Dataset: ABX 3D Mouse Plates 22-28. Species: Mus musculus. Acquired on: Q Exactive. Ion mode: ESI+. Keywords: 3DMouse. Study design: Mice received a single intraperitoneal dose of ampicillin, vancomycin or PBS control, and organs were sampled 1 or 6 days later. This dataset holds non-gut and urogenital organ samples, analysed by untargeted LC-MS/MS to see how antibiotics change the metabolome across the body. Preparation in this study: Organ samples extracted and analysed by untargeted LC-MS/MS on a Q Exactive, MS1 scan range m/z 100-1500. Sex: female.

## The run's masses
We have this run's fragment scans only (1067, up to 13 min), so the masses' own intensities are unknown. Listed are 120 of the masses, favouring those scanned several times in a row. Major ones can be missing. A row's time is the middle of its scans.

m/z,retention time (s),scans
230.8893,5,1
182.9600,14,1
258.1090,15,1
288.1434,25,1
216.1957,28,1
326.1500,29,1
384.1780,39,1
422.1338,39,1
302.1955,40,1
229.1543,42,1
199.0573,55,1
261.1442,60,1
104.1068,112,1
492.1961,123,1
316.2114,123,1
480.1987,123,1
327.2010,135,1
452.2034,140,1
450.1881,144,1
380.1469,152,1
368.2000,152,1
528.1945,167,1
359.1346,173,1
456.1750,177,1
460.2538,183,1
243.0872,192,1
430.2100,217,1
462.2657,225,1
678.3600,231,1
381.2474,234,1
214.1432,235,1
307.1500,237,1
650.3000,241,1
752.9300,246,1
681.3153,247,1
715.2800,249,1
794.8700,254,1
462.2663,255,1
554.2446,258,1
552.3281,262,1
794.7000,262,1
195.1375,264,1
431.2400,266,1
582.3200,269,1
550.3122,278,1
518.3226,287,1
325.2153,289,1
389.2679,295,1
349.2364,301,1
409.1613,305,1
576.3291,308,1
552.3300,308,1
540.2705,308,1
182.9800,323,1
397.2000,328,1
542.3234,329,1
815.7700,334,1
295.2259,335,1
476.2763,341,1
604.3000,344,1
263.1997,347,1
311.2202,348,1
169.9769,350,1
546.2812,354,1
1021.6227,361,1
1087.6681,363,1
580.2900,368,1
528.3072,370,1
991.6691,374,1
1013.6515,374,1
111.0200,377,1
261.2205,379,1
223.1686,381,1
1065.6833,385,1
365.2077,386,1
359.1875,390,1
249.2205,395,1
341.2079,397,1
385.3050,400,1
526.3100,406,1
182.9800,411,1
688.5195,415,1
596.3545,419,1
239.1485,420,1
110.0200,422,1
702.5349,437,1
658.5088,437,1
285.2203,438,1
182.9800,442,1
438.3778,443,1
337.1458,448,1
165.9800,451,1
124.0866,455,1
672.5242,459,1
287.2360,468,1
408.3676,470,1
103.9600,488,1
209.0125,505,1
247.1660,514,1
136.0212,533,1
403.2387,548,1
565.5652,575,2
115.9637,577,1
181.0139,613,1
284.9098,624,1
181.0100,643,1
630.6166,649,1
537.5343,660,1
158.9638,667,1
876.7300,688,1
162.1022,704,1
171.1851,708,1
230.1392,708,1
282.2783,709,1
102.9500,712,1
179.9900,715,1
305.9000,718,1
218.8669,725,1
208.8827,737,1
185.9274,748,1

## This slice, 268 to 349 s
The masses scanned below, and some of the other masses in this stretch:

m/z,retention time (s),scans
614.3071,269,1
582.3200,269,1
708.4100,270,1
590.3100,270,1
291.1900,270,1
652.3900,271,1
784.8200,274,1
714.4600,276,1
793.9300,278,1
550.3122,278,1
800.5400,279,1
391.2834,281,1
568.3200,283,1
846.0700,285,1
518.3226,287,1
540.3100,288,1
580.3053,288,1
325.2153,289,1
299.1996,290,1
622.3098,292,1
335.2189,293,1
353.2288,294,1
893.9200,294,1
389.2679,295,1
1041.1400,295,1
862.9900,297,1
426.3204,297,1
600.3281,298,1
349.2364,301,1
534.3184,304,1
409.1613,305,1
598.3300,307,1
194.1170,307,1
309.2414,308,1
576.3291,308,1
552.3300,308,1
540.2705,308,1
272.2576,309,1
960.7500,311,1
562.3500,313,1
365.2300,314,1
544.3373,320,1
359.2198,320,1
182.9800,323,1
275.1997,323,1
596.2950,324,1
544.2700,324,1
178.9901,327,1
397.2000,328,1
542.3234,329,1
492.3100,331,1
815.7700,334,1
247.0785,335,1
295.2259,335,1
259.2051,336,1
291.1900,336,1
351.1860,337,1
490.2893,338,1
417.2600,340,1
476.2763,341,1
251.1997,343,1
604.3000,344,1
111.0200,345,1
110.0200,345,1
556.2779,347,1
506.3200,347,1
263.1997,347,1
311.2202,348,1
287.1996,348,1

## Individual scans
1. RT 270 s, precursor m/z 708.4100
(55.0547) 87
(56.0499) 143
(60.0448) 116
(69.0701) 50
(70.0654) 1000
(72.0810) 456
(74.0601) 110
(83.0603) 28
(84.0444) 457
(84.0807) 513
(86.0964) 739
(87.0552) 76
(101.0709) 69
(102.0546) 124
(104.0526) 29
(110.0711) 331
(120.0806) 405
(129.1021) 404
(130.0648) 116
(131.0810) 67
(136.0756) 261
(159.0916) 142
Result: Ion formula probably C42H54N5O5+. (p = 0.52).
Assigned peaks: 55.0547 C4H7+; 56.0499 C3H6N+; 60.0448 C2H6NO+; 69.0701 C5H9+; 70.0654 C4H8N+; 72.0810 C4H10N+; 74.0601 C3H8NO+; 84.0444 C4H6NO+; 84.0807 C5H10N+; 86.0964 C5H12N+; 87.0552 C3H7N2O+; 101.0709 C4H9N2O+; 102.0546 C4H8NO2+; 110.0711 C5H8N3+; 120.0806 C8H10N+; 129.1021 C6H13N2O+; 130.0648 C9H8N+; 131.0810 C5H11N2O2+; 136.0756 C8H10NO+; 159.0916 C10H11N2+

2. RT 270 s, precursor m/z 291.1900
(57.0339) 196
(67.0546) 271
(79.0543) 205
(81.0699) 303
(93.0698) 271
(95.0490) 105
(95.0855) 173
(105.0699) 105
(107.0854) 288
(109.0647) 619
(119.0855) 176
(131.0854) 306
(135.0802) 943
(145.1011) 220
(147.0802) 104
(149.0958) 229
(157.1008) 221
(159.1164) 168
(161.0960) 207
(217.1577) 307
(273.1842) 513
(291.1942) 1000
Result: Small ions: 159.1164 C12H15+, 157.1008 C12H13+, 145.1011 C11H13+, 131.0854 C10H11+, 119.0855 C9H11+, 107.0854 C8H11+, 105.0699 C8H9+, 95.0855 C7H11+, 93.0698 C7H9+, 81.0699 C6H9+, 79.0543 C6H7+, 67.0546 C5H7+, 57.0339 C3H5O+.

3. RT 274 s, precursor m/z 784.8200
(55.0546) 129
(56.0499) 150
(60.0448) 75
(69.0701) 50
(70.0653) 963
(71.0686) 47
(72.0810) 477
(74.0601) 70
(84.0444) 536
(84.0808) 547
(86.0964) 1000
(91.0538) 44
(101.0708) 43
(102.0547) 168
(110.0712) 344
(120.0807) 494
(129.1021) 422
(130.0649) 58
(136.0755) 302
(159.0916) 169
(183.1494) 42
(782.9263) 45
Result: Small ions: 159.0916 C10H11N2+, 136.0755 C8H10NO+, 130.0649 C9H8N+, 129.1021 C6H13N2O+, 120.0807 C8H10N+, 110.0712 C5H8N3+, 102.0547 C4H8NO2+, 86.0964 C5H12N+, 84.0808 C5H10N+, 84.0444 C4H6NO+, 74.0601 C3H8NO+, 72.0810 C4H10N+, 70.0653 C4H8N+, 69.0701 C5H9+, 60.0448 C2H6NO+, 56.0499 C3H6N+, 55.0546 C4H7+.

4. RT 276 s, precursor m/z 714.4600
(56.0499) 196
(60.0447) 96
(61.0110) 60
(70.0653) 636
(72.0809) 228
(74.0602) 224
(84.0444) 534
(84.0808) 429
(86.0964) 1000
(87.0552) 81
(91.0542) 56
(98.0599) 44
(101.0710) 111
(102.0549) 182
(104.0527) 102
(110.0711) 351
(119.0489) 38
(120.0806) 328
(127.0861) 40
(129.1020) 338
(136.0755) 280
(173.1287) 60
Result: Small ions: 136.0755 C8H10NO+, 129.1020 C6H13N2O+, 120.0806 C8H10N+, 110.0711 C5H8N3+, 102.0549 C4H8NO2+, 101.0710 C4H9N2O+, 91.0542 C7H7+, 87.0552 C3H7N2O+, 86.0964 C5H12N+, 84.0808 C5H10N+, 84.0444 C4H6NO+, 74.0602 C3H8NO+, 72.0809 C4H10N+, 70.0653 C4H8N+, 60.0447 C2H6NO+, 56.0499 C3H6N+.

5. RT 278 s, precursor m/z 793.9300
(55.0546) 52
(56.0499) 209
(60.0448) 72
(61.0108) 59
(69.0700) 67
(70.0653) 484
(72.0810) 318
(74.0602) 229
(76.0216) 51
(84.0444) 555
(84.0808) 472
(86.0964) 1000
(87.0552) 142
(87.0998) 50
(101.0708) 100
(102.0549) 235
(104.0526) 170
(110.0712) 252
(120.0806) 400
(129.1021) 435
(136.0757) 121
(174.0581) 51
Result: Small ions: 136.0757 C8H10NO+, 129.1021 C6H13N2O+, 120.0806 C8H10N+, 110.0712 C5H8N3+, 102.0549 C4H8NO2+, 101.0708 C4H9N2O+, 87.0552 C3H7N2O+, 86.0964 C5H12N+, 84.0808 C5H10N+, 84.0444 C4H6NO+, 74.0602 C3H8NO+, 72.0810 C4H10N+, 70.0653 C4H8N+, 69.0700 C5H9+, 60.0448 C2H6NO+, 56.0499 C3H6N+, 55.0546 C4H7+.

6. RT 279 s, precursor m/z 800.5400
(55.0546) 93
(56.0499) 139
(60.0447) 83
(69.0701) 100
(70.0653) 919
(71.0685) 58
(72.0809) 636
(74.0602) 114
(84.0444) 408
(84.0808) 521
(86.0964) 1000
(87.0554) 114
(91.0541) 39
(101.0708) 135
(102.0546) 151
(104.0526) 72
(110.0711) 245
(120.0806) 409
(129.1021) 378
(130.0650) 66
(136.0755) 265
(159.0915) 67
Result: Small ions: 159.0915 C10H11N2+, 136.0755 C8H10NO+, 130.0650 C9H8N+, 129.1021 C6H13N2O+, 120.0806 C8H10N+, 110.0711 C5H8N3+, 102.0546 C4H8NO2+, 101.0708 C4H9N2O+, 87.0554 C3H7N2O+, 86.0964 C5H12N+, 84.0808 C5H10N+, 84.0444 C4H6NO+, 74.0602 C3H8NO+, 72.0809 C4H10N+, 70.0653 C4H8N+, 69.0701 C5H9+, 60.0447 C2H6NO+, 56.0499 C3H6N+, 55.0546 C4H7+.

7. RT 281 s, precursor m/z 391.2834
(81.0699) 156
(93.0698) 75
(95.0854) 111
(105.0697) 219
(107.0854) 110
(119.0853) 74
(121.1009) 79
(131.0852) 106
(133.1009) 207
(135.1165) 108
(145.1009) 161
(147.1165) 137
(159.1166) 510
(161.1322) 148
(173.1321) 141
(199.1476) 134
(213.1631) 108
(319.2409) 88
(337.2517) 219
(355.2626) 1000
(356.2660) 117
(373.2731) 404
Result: Likely formula C24H38O4 ([M+H]+, ion C24H39O4+). (p = 0.81). Class: Steroids and steroid derivatives.
Candidates for C24H38O4 [M+H]+, with the chance of each: 9% CC(CCC(=O)O)C1CCC2C3CC(=O)C4CC(O)CCC4(C)C3CCC12C; 5% 3beta,7beta-Dihydroxychol-5-en-24-oic Acid, CC(CCC(=O)O)C1CCC2C3C(O)C=C4CC(O)CCC4(C)C3CCC12C; 86% none of these
Assigned peaks: 81.0699 C6H9+; 93.0698 C7H9+; 95.0854 C7H11+; 105.0697 C8H9+; 107.0854 C8H11+; 119.0853 C9H11+; 121.1009 C9H13+; 131.0852 C10H11+; 133.1009 C10H13+; 135.1165 C10H15+; 145.1009 C11H13+; 147.1165 C11H15+; 159.1166 C12H15+; 161.1322 C12H17+; 173.1321 C13H17+; 199.1476 C15H19+; 213.1631 C16H21+; 319.2409 C24H31+; 337.2517 C24H33O+; 355.2626 C24H35O2+; 373.2731 C24H37O3+

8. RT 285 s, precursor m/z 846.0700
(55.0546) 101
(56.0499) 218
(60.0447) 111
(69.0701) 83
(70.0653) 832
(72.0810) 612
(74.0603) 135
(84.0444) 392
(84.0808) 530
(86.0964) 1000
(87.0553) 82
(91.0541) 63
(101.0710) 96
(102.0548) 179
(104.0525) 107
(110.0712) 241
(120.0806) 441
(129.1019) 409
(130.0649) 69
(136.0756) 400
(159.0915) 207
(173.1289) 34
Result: Small ions: 159.0915 C10H11N2+, 136.0756 C8H10NO+, 130.0649 C9H8N+, 129.1019 C6H13N2O+, 120.0806 C8H10N+, 110.0712 C5H8N3+, 102.0548 C4H8NO2+, 101.0710 C4H9N2O+, 91.0541 C7H7+, 87.0553 C3H7N2O+, 86.0964 C5H12N+, 84.0808 C5H10N+, 84.0444 C4H6NO+, 74.0603 C3H8NO+, 72.0810 C4H10N+, 70.0653 C4H8N+, 69.0701 C5H9+, 60.0447 C2H6NO+, 56.0499 C3H6N+, 55.0546 C4H7+.

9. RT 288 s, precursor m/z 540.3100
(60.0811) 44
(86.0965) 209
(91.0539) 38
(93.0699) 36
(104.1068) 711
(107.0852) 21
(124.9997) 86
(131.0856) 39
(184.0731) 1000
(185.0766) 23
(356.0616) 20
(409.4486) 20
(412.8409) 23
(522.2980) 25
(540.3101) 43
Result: Composition C28H47NO7P+; not identified further. (p = 1.00).
Assigned peaks: 60.0811 C3H10N+; 86.0965 C5H12N+; 104.1068 C5H14NO+; 124.9997 C2H6O4P+; 184.0731 C5H15NO4P+; 540.3101 C28H47NO7P+ (precursor)

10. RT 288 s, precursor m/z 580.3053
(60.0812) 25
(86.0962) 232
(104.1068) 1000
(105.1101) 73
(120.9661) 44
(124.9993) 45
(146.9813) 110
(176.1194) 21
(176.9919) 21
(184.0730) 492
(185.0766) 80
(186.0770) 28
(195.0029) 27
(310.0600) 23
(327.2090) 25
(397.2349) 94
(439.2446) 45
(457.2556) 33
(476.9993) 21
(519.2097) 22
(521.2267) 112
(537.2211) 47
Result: Small ions: 104.1068 C5H14NO+, 86.0962 C5H12N+.

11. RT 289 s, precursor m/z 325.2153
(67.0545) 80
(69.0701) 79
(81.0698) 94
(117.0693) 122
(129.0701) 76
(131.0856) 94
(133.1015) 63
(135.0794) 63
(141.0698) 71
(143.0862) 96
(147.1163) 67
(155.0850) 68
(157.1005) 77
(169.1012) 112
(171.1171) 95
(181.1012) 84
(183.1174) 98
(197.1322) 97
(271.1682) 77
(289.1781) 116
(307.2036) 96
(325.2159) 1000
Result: Composition C22H29O2+; not identified further. (p = 1.00).
Assigned peaks: 67.0545 C5H7+; 69.0701 C5H9+; 81.0698 C6H9+; 117.0693 C9H9+; 129.0701 C10H9+; 131.0856 C10H11+; 133.1015 C10H13+; 135.0794 C9H11O+; 141.0698 C11H9+; 143.0862 C11H11+; 147.1163 C11H15+; 155.0850 C12H11+; 157.1005 C12H13+; 169.1012 C13H13+; 171.1171 C13H15+; 181.1012 C14H13+; 183.1174 C14H15+; 197.1322 C15H17+; 271.1682 C18H23O2+; 325.2159 C22H29O2+ (precursor)

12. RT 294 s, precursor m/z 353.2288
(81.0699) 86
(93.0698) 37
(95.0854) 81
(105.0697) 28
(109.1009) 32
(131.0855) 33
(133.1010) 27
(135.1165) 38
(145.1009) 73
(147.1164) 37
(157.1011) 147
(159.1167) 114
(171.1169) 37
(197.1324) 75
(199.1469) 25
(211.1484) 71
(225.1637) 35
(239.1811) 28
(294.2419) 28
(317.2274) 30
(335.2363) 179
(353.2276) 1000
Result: Small ions: 171.1169 C13H15+, 159.1167 C12H15+, 157.1011 C12H13+, 147.1164 C11H15+, 145.1009 C11H13+, 135.1165 C10H15+, 133.1010 C10H13+, 131.0855 C10H11+, 109.1009 C8H13+, 105.0697 C8H9+, 95.0854 C7H11+, 93.0698 C7H9+, 81.0699 C6H9+.

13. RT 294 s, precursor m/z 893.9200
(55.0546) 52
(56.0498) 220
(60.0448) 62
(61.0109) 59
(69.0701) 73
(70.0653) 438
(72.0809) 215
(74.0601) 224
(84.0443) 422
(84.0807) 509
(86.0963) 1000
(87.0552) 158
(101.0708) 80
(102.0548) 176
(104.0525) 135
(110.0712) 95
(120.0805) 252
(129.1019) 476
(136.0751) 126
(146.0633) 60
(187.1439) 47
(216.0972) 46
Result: Small ions: 129.1019 C6H13N2O+, 120.0805 C8H10N+, 110.0712 C5H8N3+, 102.0548 C4H8NO2+, 101.0708 C4H9N2O+, 87.0552 C3H7N2O+, 86.0963 C5H12N+, 84.0807 C5H10N+, 84.0443 C4H6NO+, 74.0601 C3H8NO+, 72.0809 C4H10N+, 70.0653 C4H8N+, 69.0701 C5H9+, 60.0448 C2H6NO+, 56.0498 C3H6N+, 55.0546 C4H7+.

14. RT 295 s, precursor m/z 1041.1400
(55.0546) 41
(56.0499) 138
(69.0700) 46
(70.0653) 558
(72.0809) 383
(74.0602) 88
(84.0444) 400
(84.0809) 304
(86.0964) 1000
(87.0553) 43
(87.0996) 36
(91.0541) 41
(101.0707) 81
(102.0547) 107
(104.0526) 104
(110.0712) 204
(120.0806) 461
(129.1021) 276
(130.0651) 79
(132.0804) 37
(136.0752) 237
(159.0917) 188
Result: Small ions: 159.0917 C10H11N2+, 136.0752 C8H10NO+, 130.0651 C9H8N+, 129.1021 C6H13N2O+, 120.0806 C8H10N+, 110.0712 C5H8N3+, 102.0547 C4H8NO2+, 101.0707 C4H9N2O+, 86.0964 C5H12N+, 84.0809 C5H10N+, 84.0444 C4H6NO+, 74.0602 C3H8NO+, 72.0809 C4H10N+, 70.0653 C4H8N+, 56.0499 C3H6N+.

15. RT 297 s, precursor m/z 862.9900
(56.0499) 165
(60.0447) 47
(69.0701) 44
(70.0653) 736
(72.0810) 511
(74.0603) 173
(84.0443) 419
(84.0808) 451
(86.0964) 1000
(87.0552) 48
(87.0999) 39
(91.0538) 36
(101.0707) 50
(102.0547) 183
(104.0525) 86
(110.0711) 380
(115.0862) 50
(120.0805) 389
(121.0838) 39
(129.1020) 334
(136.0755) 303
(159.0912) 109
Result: Small ions: 159.0912 C10H11N2+, 136.0755 C8H10NO+, 129.1020 C6H13N2O+, 120.0805 C8H10N+, 110.0711 C5H8N3+, 102.0547 C4H8NO2+, 101.0707 C4H9N2O+, 86.0964 C5H12N+, 84.0808 C5H10N+, 84.0443 C4H6NO+, 74.0603 C3H8NO+, 72.0810 C4H10N+, 70.0653 C4H8N+, 56.0499 C3H6N+.

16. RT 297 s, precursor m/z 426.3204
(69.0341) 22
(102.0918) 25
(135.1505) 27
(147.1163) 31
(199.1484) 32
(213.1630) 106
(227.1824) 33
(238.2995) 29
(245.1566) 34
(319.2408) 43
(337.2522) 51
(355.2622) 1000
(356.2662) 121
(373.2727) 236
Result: Level 2: cholic acid | C24H40O5 | [M+NH4]+ | CC(CCC(=O)O)C1CCC2C3C(O)CC4CC(O)CCC4(C)C3CC(O)C12C. Class: Steroids and steroid derivatives.
Assigned peaks: 213.1630 C16H21+; 337.2522 C24H33O+; 355.2622 C24H35O2+

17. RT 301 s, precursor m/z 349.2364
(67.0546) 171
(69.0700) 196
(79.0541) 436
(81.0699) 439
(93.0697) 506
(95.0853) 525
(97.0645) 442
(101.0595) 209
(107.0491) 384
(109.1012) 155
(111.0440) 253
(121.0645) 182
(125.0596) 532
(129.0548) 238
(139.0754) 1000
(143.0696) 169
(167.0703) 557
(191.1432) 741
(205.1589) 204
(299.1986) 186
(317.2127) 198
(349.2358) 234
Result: Composition C21H33O4+; not identified further. (p = 0.96).
Assigned peaks: 67.0546 C5H7+; 69.0700 C5H9+; 79.0541 C6H7+; 81.0699 C6H9+; 93.0697 C7H9+; 95.0853 C7H11+; 97.0645 C6H9O+; 101.0595 C5H9O2+; 107.0491 C7H7O+; 109.1012 C8H13+; 111.0440 C6H7O2+; 121.0645 C8H9O+; 125.0596 C7H9O2+; 129.0548 C6H9O3+; 139.0754 C8H11O2+; 143.0696 C7H11O3+; 167.0703 C9H11O3+; 191.1432 C13H19O+; 205.1589 C14H21O+; 349.2358 C21H33O4+ (precursor)

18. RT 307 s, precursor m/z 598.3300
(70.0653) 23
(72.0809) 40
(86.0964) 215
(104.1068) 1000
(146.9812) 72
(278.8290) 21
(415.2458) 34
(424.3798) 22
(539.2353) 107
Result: Small ions: 104.1068 C5H14NO+, 86.0964 C5H12N+.

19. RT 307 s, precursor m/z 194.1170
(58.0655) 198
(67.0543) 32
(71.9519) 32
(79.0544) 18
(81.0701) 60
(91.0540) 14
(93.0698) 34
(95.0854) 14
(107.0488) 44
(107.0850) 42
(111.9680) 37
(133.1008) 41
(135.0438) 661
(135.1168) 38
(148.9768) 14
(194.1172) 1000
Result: Composition C11H16NO2+; not identified further. (p = 1.00).
Assigned peaks: 58.0655 C3H8N+; 67.0543 C5H7+; 81.0701 C6H9+; 93.0698 C7H9+; 107.0488 C7H7O+; 107.0850 C8H11+; 133.1008 C10H13+; 135.0438 C8H7O2+; 135.1168 C10H15+; 194.1172 C11H16NO2+ (precursor)

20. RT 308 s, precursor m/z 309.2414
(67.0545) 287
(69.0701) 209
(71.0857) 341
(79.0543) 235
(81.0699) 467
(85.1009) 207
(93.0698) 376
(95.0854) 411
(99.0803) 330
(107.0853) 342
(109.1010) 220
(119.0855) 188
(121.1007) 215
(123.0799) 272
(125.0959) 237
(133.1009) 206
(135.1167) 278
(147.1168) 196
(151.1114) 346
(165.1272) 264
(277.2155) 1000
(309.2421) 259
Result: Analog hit: FA 18:3;O | [M+H]+ | delta +14.0157 | +CH2. That gives C19H32O3 ([M+H]+). Probably one more CH2 (methylated form or homolog); the site is not known. The scaffold is a hypothesis.
Assigned peaks: 67.0545 C5H7+; 69.0701 C5H9+; 71.0857 C5H11+; 79.0543 C6H7+; 81.0699 C6H9+; 85.1009 C6H13+; 93.0698 C7H9+; 95.0854 C7H11+; 99.0803 C6H11O+; 107.0853 C8H11+; 109.1010 C8H13+; 119.0855 C9H11+; 121.1007 C9H13+; 123.0799 C8H11O+; 125.0959 C8H13O+; 133.1009 C10H13+; 135.1167 C10H15+; 147.1168 C11H15+; 151.1114 C10H15O+; 165.1272 C11H17O+; 277.2155 C18H29O2+; 309.2421 C19H33O3+ (precursor)

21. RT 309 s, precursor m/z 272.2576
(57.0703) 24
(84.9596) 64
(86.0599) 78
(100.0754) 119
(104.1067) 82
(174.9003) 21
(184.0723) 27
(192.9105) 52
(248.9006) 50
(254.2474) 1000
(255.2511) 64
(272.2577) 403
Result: Likely formula C16H33NO2 ([M+H]+, ion C16H34NO2+). (p = 0.80).
Candidates for C16H33NO2 [M+H]+, with the chance of each: 11% CCCCCCCCCCCCN1CCOC(O)C1 (in silico); 89% none of these
Assigned peaks: 86.0599 C4H8NO+; 100.0754 C5H10NO+; 104.1067 C5H14NO+; 254.2474 C16H32NO+; 272.2577 C16H34NO2+ (precursor)

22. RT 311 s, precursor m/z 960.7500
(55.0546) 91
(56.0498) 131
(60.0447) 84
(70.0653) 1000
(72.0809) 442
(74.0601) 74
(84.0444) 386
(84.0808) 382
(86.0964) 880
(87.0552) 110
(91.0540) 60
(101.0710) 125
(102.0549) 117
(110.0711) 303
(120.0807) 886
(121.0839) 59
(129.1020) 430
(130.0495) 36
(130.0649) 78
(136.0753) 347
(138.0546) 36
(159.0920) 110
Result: Small ions: 159.0920 C10H11N2+, 136.0753 C8H10NO+, 130.0649 C9H8N+, 129.1020 C6H13N2O+, 120.0807 C8H10N+, 110.0711 C5H8N3+, 102.0549 C4H8NO2+, 101.0710 C4H9N2O+, 91.0540 C7H7+, 87.0552 C3H7N2O+, 86.0964 C5H12N+, 84.0808 C5H10N+, 84.0444 C4H6NO+, 74.0601 C3H8NO+, 72.0809 C4H10N+, 70.0653 C4H8N+, 60.0447 C2H6NO+, 56.0498 C3H6N+, 55.0546 C4H7+.

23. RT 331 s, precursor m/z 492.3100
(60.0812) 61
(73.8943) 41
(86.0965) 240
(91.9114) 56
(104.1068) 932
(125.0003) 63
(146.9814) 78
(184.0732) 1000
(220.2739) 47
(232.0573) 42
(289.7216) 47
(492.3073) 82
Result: Tentatively the lipid LPC 16:2 (C24H46NO7P, [M+H]+). (p = 0.66).
Assigned peaks: 60.0812 C3H10N+; 86.0965 C5H12N+; 104.1068 C5H14NO+; 125.0003 C2H6O4P+; 184.0732 C5H15NO4P+; 232.0573 C5H15NO7P+; 492.3073 C24H47NO7P+ (precursor)

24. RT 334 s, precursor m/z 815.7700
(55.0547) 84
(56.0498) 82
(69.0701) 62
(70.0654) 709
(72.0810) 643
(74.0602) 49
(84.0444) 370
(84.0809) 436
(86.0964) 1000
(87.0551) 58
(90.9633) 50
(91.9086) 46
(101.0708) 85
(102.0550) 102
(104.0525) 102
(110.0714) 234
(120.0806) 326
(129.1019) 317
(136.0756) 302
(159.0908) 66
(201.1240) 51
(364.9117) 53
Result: Small ions: 159.0908 C10H11N2+, 136.0756 C8H10NO+, 129.1019 C6H13N2O+, 120.0806 C8H10N+, 102.0550 C4H8NO2+, 101.0708 C4H9N2O+, 87.0551 C3H7N2O+, 86.0964 C5H12N+, 84.0809 C5H10N+, 84.0444 C4H6NO+, 72.0810 C4H10N+, 70.0654 C4H8N+, 69.0701 C5H9+, 56.0498 C3H6N+, 55.0547 C4H7+.

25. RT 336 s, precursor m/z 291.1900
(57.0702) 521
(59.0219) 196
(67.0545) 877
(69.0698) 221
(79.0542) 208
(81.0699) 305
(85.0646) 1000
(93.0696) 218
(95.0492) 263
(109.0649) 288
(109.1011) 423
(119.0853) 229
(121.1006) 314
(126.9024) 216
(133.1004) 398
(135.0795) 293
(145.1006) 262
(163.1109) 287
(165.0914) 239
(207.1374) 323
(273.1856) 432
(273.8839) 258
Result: Tentative formulas, best first: C13H27N2O5+ 0.30. Small ions: 145.1006 C11H13+, 133.1004 C10H13+, 121.1006 C9H13+, 119.0853 C9H11+, 109.1011 C8H13+, 93.0696 C7H9+, 85.0646 C5H9O+, 81.0699 C6H9+, 79.0542 C6H7+, 69.0698 C5H9+, 67.0545 C5H7+, 57.0702 C4H9+.

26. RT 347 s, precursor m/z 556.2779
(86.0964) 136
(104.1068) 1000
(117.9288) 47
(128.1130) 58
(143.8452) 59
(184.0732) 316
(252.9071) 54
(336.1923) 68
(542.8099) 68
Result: Tentatively the lipid LPC 18:3 (C26H48NO7P, [M+K]+). This scan alone may not settle the call. (p = 0.68).
Assigned peaks: 86.0964 C5H12N+; 104.1068 C5H14NO+

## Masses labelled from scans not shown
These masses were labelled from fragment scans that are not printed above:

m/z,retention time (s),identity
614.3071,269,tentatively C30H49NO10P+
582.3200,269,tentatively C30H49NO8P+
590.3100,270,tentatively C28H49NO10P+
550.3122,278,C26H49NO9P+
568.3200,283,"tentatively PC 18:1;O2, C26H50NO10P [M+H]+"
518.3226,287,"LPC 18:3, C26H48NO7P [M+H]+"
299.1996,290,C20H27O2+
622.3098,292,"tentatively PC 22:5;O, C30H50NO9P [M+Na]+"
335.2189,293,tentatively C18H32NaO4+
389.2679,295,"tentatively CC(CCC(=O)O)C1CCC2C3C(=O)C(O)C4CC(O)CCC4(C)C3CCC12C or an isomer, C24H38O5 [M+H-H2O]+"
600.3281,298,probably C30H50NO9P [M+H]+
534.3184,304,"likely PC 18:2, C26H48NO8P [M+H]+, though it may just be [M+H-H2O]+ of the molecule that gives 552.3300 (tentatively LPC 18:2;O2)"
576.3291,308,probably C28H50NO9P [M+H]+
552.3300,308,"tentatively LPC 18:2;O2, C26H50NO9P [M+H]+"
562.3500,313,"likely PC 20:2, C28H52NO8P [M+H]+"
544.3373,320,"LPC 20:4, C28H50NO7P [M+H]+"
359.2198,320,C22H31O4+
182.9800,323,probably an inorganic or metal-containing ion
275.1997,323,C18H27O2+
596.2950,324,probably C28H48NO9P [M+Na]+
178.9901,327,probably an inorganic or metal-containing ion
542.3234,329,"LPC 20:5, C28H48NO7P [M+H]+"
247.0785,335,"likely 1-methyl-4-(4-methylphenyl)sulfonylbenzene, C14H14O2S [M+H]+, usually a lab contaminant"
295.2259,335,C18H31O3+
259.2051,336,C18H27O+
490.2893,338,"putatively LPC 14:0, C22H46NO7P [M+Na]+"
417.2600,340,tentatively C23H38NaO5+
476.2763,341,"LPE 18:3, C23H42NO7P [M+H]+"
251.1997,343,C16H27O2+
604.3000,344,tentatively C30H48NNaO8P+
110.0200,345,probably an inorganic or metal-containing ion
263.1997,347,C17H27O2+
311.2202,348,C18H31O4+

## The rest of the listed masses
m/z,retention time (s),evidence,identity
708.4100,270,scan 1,tentatively C42H54N5O5+
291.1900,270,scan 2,no label
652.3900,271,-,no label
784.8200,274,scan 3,no label
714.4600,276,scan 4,no label
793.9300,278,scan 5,no label
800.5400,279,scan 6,no label
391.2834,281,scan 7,probably C24H38O4 [M+H]+
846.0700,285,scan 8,no label
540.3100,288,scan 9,C28H47NO7P+
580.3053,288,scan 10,no label
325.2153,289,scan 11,C22H29O2+
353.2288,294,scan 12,no label
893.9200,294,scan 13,no label
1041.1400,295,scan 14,no label
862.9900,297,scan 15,no label
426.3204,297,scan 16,"putatively cholic acid, C24H40O5 [M+NH4]+"
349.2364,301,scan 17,C21H33O4+
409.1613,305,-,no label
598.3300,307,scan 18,no label
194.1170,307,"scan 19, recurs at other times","C11H16NO2+ (perhaps background, or a peak's tail)"
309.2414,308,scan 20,probably C19H32O3 [M+H]+
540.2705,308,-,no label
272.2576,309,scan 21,probably C16H33NO2 [M+H]+
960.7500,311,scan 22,no label
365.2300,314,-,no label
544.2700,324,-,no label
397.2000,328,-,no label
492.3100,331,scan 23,"tentatively LPC 16:2, C24H46NO7P [M+H]+"
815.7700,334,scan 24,no label
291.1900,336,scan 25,no label
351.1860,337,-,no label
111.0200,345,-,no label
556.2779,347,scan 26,"tentatively LPC 18:3, C26H48NO7P [M+K]+"
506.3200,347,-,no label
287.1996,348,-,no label